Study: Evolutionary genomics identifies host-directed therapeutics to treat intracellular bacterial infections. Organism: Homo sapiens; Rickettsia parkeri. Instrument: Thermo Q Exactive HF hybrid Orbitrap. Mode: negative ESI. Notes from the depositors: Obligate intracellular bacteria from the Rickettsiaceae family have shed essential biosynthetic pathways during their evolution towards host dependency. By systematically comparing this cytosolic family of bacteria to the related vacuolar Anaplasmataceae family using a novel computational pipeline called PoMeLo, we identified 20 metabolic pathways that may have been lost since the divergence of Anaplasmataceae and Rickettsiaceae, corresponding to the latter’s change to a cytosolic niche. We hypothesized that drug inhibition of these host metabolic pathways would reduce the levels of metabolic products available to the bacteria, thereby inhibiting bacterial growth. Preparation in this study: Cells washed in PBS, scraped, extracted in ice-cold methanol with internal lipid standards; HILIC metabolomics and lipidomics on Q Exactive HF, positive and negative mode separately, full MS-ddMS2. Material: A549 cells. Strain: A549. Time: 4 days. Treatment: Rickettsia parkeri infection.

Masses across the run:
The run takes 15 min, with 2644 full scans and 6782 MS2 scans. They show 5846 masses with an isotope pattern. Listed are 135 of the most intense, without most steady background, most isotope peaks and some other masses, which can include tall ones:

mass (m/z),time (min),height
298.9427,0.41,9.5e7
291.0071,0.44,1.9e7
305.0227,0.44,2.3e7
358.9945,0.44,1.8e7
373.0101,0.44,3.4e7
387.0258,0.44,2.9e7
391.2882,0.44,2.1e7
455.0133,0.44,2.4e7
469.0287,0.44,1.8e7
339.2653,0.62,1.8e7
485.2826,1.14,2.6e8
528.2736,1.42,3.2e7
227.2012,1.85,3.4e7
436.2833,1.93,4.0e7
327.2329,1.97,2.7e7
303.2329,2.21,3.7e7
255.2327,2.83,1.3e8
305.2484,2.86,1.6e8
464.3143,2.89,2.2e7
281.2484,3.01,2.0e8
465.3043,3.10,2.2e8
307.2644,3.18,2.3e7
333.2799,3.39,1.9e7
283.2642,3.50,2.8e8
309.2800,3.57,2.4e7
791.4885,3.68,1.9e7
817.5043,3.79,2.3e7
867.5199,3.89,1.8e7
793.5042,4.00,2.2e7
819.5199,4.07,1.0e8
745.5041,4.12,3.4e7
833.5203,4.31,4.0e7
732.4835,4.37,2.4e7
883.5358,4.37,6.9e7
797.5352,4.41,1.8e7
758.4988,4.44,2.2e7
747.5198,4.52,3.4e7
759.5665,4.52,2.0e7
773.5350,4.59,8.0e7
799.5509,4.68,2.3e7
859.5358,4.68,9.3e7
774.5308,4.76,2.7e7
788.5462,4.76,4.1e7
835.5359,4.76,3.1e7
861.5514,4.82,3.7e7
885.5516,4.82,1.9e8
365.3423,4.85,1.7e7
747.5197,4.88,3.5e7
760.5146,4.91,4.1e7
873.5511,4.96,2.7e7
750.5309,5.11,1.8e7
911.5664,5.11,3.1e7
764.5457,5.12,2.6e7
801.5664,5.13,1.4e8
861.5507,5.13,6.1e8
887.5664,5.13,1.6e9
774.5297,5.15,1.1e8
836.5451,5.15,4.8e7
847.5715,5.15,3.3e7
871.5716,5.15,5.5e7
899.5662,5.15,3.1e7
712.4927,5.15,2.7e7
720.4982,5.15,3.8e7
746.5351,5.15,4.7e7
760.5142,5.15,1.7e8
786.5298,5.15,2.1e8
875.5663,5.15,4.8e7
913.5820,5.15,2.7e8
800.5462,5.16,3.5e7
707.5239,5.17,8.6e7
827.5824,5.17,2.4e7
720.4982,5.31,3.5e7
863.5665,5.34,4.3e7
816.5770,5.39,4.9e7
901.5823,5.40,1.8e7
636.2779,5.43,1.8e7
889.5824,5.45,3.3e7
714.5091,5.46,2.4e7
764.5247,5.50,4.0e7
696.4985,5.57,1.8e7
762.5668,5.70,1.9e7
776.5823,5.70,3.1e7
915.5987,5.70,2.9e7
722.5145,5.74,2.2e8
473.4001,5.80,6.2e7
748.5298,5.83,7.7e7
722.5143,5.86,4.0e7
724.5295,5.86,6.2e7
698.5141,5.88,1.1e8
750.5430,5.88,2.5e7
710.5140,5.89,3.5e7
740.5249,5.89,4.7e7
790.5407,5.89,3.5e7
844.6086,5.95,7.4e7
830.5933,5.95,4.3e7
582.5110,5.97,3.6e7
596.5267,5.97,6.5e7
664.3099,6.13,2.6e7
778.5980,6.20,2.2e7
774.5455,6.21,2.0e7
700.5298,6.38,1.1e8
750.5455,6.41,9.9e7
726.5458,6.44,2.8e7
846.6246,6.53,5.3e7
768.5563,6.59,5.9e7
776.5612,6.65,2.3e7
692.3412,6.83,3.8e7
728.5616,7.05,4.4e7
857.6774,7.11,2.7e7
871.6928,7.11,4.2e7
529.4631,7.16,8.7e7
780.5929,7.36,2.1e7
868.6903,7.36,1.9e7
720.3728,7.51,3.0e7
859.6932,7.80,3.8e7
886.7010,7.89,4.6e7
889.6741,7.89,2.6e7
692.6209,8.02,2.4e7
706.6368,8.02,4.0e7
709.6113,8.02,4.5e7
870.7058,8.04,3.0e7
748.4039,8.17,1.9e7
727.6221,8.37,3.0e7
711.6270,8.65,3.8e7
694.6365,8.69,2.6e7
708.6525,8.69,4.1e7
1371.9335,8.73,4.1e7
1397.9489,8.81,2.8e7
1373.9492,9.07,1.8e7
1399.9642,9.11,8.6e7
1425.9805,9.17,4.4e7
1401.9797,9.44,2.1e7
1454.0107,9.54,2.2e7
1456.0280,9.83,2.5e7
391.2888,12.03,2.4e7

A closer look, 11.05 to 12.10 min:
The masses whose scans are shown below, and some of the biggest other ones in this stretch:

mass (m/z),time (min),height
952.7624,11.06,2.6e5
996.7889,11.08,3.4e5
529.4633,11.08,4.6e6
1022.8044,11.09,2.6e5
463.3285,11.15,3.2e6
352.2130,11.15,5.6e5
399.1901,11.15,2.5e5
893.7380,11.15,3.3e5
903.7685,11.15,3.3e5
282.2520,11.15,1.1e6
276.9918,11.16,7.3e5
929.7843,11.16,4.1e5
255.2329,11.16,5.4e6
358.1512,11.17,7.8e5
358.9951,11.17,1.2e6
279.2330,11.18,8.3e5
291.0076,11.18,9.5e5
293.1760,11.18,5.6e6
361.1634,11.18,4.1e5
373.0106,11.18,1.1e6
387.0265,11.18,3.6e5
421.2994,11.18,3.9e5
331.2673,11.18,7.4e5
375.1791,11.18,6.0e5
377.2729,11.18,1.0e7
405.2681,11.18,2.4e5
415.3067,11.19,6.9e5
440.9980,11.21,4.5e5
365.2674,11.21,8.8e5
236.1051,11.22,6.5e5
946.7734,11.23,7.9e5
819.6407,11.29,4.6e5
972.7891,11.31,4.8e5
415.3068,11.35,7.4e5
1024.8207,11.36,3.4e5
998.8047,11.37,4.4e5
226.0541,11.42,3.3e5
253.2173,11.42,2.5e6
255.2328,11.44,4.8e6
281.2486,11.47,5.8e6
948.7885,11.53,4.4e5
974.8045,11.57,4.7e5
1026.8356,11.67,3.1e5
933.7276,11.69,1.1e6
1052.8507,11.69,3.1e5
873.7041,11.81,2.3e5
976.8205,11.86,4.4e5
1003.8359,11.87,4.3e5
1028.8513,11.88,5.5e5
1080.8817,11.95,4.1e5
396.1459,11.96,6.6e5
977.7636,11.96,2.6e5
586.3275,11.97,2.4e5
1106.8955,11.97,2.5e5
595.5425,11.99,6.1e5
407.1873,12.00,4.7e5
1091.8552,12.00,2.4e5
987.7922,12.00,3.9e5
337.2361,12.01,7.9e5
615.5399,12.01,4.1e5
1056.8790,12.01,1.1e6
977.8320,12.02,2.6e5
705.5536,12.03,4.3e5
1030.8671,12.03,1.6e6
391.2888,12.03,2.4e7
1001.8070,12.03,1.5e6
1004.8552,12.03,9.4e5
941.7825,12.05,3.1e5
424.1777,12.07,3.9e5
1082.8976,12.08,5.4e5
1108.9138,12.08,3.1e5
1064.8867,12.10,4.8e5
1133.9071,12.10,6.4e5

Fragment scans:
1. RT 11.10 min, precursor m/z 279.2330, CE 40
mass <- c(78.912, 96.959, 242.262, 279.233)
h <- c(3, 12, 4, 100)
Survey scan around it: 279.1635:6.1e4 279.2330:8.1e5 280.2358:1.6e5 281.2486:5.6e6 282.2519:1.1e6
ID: Ion formula probably C18H31O2-.

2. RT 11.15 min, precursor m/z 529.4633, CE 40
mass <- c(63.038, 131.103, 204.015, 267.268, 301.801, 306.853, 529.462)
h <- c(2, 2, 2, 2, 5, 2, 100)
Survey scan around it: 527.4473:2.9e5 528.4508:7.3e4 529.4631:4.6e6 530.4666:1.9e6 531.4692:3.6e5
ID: Ion formula probably C35H61O3-. A better scan would help confirm this.

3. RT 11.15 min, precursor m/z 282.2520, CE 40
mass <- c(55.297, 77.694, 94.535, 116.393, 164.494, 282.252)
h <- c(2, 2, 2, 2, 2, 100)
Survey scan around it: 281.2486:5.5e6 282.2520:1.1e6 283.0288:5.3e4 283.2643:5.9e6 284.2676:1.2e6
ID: Ion formula probably C18H33O2-. What was isolated is the M+1 isotope of that ion.

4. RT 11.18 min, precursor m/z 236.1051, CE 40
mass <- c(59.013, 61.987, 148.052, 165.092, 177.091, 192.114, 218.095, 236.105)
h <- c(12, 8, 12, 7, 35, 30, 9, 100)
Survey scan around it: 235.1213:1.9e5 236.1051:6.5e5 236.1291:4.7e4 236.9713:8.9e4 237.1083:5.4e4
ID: Neutral losses: H2O to 218.095, CO2 to 192.114. Formula: undetermined. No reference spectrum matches.

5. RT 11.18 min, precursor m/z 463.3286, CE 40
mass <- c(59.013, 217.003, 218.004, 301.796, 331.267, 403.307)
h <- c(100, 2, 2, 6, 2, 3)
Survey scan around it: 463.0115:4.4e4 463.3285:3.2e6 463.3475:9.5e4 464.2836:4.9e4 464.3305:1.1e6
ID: Ion formula probably C24H47O8-.

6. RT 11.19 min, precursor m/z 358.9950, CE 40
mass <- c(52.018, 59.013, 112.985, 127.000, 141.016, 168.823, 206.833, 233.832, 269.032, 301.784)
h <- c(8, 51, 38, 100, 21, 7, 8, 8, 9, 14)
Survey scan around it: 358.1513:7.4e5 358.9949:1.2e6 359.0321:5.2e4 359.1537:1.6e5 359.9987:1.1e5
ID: Likely salt cluster ion: C8H9O8F3Na3-. Confidence 0.96.

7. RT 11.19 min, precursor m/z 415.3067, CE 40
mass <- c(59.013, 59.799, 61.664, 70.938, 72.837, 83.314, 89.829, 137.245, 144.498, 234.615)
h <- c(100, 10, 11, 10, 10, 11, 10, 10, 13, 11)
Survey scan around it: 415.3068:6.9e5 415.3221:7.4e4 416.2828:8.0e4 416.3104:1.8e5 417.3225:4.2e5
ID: Ion formula probably C23H43O6-. A better scan would help confirm this.

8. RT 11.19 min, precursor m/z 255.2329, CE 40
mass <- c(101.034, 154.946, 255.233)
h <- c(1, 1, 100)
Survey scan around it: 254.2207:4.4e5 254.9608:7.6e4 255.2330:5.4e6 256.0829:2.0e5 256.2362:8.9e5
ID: Ion formula probably C16H31O2-. A better scan would help confirm this.

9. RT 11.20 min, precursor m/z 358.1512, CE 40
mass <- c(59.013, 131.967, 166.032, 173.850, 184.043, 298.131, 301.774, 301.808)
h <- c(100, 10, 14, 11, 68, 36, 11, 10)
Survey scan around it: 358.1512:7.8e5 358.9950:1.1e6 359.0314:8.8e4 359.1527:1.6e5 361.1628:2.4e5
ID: Reads as metal adduct ion. Confidence 0.59.

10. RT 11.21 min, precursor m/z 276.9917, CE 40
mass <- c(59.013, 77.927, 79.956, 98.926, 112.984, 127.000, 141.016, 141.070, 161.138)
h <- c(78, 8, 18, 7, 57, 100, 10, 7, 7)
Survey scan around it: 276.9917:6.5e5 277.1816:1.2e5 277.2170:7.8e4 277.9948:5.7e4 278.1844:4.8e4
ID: Likely magnesium adduct ion: MgC15H6O2Cl-. Confidence 0.59.

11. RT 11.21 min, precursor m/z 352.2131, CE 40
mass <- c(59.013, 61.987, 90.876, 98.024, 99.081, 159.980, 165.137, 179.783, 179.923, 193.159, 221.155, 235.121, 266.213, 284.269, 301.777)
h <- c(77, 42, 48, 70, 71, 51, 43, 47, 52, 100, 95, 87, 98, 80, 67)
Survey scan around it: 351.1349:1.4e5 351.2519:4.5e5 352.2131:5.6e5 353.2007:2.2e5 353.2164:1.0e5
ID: Ion formula probably C19H30NO5-. A better scan would help confirm this. Confidence 0.88.
Peak assignments: 266.213 C16H28NO2- loss of C3H2O3; 235.121 C13H17NO3-•; 221.155 C14H21O2-; 193.159 C13H21O-; 99.081 C6H11O-; 98.024 C4H4NO2-

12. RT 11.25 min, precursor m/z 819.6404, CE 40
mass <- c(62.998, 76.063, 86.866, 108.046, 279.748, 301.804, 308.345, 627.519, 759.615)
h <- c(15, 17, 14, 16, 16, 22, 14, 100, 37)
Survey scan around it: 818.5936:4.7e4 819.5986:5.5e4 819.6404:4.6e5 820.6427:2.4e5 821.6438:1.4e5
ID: Neutral losses: C2H4O2 to 759.615. Formula: undetermined. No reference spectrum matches.

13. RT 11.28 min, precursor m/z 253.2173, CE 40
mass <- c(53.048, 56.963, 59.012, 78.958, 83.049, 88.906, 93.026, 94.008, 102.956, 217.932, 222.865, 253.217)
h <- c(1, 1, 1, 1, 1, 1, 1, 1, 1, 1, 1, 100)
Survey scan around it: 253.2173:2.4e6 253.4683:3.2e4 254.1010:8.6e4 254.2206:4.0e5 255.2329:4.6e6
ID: The ion is C16H29O2-. A better scan would help confirm this.

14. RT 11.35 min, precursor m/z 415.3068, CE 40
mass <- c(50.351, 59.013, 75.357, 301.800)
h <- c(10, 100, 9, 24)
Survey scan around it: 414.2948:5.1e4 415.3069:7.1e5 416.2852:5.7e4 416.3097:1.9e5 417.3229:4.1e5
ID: Ion formula probably C23H43O6-. A better scan would help confirm this.

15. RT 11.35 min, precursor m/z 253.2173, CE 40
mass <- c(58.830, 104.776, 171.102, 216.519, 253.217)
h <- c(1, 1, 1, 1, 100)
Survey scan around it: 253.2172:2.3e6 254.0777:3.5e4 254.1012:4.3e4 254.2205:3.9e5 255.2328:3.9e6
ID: Ion formula probably C16H29O2-. A better scan would help confirm this.

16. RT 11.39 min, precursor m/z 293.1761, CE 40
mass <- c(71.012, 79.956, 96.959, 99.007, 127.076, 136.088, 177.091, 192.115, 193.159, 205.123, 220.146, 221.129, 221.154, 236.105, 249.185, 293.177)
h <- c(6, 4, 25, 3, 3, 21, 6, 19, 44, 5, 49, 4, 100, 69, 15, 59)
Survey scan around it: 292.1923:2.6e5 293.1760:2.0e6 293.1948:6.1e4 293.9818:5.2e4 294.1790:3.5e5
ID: Formula only (level 4): ion C17H25O4-; adduct uncertain.
Peak assignments: 293.177 C17H25O4- (precursor); 249.185 C16H25O2- loss of CO2; 236.105 C13H16O4-•; 221.154 C14H21O2- loss of C3H4O2; 220.146 C14H20O2-•; 205.123 C13H17O2- loss of C4H8O2; 193.159 C13H21O-; 192.115 C12H16O2-•; 177.091 C11H13O2-

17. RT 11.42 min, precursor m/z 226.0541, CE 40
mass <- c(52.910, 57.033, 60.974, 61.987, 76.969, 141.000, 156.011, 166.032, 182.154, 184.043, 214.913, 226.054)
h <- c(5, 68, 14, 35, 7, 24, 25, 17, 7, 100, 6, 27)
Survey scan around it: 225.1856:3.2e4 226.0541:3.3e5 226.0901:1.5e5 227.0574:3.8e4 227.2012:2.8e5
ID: Neutral losses: C2H2O to 184.043, C2H4O2 to 166.032. Formula: undetermined. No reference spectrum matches.

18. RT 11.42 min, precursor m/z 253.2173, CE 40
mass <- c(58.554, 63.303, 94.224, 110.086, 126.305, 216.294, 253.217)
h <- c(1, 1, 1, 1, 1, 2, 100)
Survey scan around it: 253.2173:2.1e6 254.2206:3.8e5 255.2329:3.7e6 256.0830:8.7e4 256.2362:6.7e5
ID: Ion formula probably C16H29O2-. A better scan would help confirm this.

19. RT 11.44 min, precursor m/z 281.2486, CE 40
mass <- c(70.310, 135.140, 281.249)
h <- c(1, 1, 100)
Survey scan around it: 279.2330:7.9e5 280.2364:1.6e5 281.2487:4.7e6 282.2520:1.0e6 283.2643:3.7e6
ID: Ion formula probably C18H33O2-. A better scan would help confirm this.

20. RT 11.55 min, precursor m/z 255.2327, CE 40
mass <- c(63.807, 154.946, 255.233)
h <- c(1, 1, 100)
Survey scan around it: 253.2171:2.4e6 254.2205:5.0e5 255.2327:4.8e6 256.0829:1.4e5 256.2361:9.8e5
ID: Ion formula probably C16H31O2-. A better scan would help confirm this.

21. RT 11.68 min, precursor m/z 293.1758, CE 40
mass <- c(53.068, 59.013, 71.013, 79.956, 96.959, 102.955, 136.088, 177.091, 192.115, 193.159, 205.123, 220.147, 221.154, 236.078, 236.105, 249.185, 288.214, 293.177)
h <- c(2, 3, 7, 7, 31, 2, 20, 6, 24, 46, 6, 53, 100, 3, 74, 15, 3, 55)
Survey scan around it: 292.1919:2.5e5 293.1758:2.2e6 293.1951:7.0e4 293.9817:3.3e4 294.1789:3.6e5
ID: Level 4: C17H25O4-.
Peak assignments: 293.177 C17H25O4- (precursor); 249.185 C16H25O2- loss of CO2; 236.105 C13H16O4-•; 221.154 C14H21O2- loss of C3H4O2; 220.147 C14H20O2-•; 205.123 C13H17O2- loss of C4H8O2; 193.159 C13H21O-; 192.115 C12H16O2-•; 71.013 C3H3O2-

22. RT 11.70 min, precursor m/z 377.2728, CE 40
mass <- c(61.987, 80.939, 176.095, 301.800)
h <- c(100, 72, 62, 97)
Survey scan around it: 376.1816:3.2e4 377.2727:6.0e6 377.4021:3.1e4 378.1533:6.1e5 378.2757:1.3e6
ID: Ion formula probably C20H41O4S-. This ion alone may not settle the call. Much of the strong signal is not assigned to this ion.

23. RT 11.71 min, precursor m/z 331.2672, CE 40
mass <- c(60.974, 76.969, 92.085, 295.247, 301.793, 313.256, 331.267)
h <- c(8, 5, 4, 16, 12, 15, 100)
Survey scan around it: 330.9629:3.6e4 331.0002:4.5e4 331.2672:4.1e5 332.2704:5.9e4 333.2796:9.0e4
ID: Ion formula probably C19H39O2S-. A better scan would help confirm this. Confidence 0.71.
Peak assignments: 331.267 C19H39O2S- (precursor); 313.256 C19H37OS- loss of H2O; 295.247 C19H35S- loss of 2 H2O

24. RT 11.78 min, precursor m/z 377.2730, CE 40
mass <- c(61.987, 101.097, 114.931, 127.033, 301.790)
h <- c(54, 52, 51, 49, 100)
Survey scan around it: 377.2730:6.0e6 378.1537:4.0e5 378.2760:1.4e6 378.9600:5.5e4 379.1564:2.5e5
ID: Ion formula probably C20H41O4S-. This ion alone may not settle the call. Much of the strong signal is not assigned to this ion.

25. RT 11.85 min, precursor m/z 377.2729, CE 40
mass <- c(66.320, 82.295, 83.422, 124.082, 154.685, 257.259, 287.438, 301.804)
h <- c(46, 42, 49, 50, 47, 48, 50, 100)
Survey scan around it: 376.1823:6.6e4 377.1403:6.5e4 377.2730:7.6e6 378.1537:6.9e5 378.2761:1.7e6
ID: Ion formula probably C20H41O4S-. This ion alone may not settle the call. Much of the strong signal is not assigned to this ion.

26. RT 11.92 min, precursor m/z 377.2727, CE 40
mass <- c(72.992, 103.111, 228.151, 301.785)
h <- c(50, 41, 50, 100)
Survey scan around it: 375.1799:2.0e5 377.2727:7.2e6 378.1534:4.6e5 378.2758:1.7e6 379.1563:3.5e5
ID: Ion formula probably C20H41O4S-. This ion alone may not settle the call. Much of the strong signal is not assigned to this ion.

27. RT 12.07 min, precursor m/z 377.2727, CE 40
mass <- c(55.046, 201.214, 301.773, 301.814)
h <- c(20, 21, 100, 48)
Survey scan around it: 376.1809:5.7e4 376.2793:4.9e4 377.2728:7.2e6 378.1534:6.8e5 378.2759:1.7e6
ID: Ion formula probably C20H41O4S-. This ion alone may not settle the call. Much of the strong signal is not assigned to this ion.

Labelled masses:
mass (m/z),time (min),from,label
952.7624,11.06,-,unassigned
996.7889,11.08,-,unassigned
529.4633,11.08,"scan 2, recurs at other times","tentatively C35H61O3- (perhaps background, or a peak's tail)"
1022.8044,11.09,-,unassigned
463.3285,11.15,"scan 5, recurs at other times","tentatively C24H47O8- (perhaps background, or a peak's tail)"
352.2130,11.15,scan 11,tentatively C19H30NO5-
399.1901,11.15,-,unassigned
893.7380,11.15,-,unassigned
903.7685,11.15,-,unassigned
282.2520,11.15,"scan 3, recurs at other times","perhaps an isotope peak of C18H33O2- (perhaps background, or a peak's tail)"
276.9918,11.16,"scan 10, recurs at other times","probably a magnesium adduct ion (perhaps background, or a peak's tail)"
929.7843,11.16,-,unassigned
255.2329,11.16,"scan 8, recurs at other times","tentatively C16H31O2- (perhaps background, or a peak's tail)"
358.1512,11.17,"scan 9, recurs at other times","probably a metal adduct ion (perhaps background, or a peak's tail)"
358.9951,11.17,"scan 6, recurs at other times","probably a salt cluster ion (perhaps background, or a peak's tail)"
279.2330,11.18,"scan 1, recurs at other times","tentatively C18H31O2- (perhaps background, or a peak's tail)"
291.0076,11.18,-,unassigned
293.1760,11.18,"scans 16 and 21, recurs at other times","C17H25O4- (perhaps background, or a peak's tail)"
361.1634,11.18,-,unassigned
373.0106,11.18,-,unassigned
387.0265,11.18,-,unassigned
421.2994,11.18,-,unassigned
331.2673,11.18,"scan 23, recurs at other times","tentatively C19H39O2S- (perhaps background, or a peak's tail)"
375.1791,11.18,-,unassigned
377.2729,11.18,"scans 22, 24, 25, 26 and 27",tentatively C20H41O4S- (the spectrum may be mixed)
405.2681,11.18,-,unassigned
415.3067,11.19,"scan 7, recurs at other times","tentatively C23H43O6- (perhaps background, or a peak's tail)"
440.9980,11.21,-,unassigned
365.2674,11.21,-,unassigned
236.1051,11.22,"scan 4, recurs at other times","unassigned (perhaps background, or a peak's tail)"
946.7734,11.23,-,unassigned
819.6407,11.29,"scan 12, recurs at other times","unassigned (perhaps background, or a peak's tail)"
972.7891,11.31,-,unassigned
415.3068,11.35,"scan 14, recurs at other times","tentatively C23H43O6- (perhaps background, or a peak's tail)"
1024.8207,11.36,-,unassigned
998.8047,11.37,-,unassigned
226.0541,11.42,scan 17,unassigned
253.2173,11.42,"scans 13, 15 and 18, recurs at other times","probably C16H29O2- (perhaps background, or a peak's tail)"
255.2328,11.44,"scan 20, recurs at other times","tentatively C16H31O2- (perhaps background, or a peak's tail)"
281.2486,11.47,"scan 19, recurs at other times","tentatively C18H33O2- (perhaps background, or a peak's tail)"
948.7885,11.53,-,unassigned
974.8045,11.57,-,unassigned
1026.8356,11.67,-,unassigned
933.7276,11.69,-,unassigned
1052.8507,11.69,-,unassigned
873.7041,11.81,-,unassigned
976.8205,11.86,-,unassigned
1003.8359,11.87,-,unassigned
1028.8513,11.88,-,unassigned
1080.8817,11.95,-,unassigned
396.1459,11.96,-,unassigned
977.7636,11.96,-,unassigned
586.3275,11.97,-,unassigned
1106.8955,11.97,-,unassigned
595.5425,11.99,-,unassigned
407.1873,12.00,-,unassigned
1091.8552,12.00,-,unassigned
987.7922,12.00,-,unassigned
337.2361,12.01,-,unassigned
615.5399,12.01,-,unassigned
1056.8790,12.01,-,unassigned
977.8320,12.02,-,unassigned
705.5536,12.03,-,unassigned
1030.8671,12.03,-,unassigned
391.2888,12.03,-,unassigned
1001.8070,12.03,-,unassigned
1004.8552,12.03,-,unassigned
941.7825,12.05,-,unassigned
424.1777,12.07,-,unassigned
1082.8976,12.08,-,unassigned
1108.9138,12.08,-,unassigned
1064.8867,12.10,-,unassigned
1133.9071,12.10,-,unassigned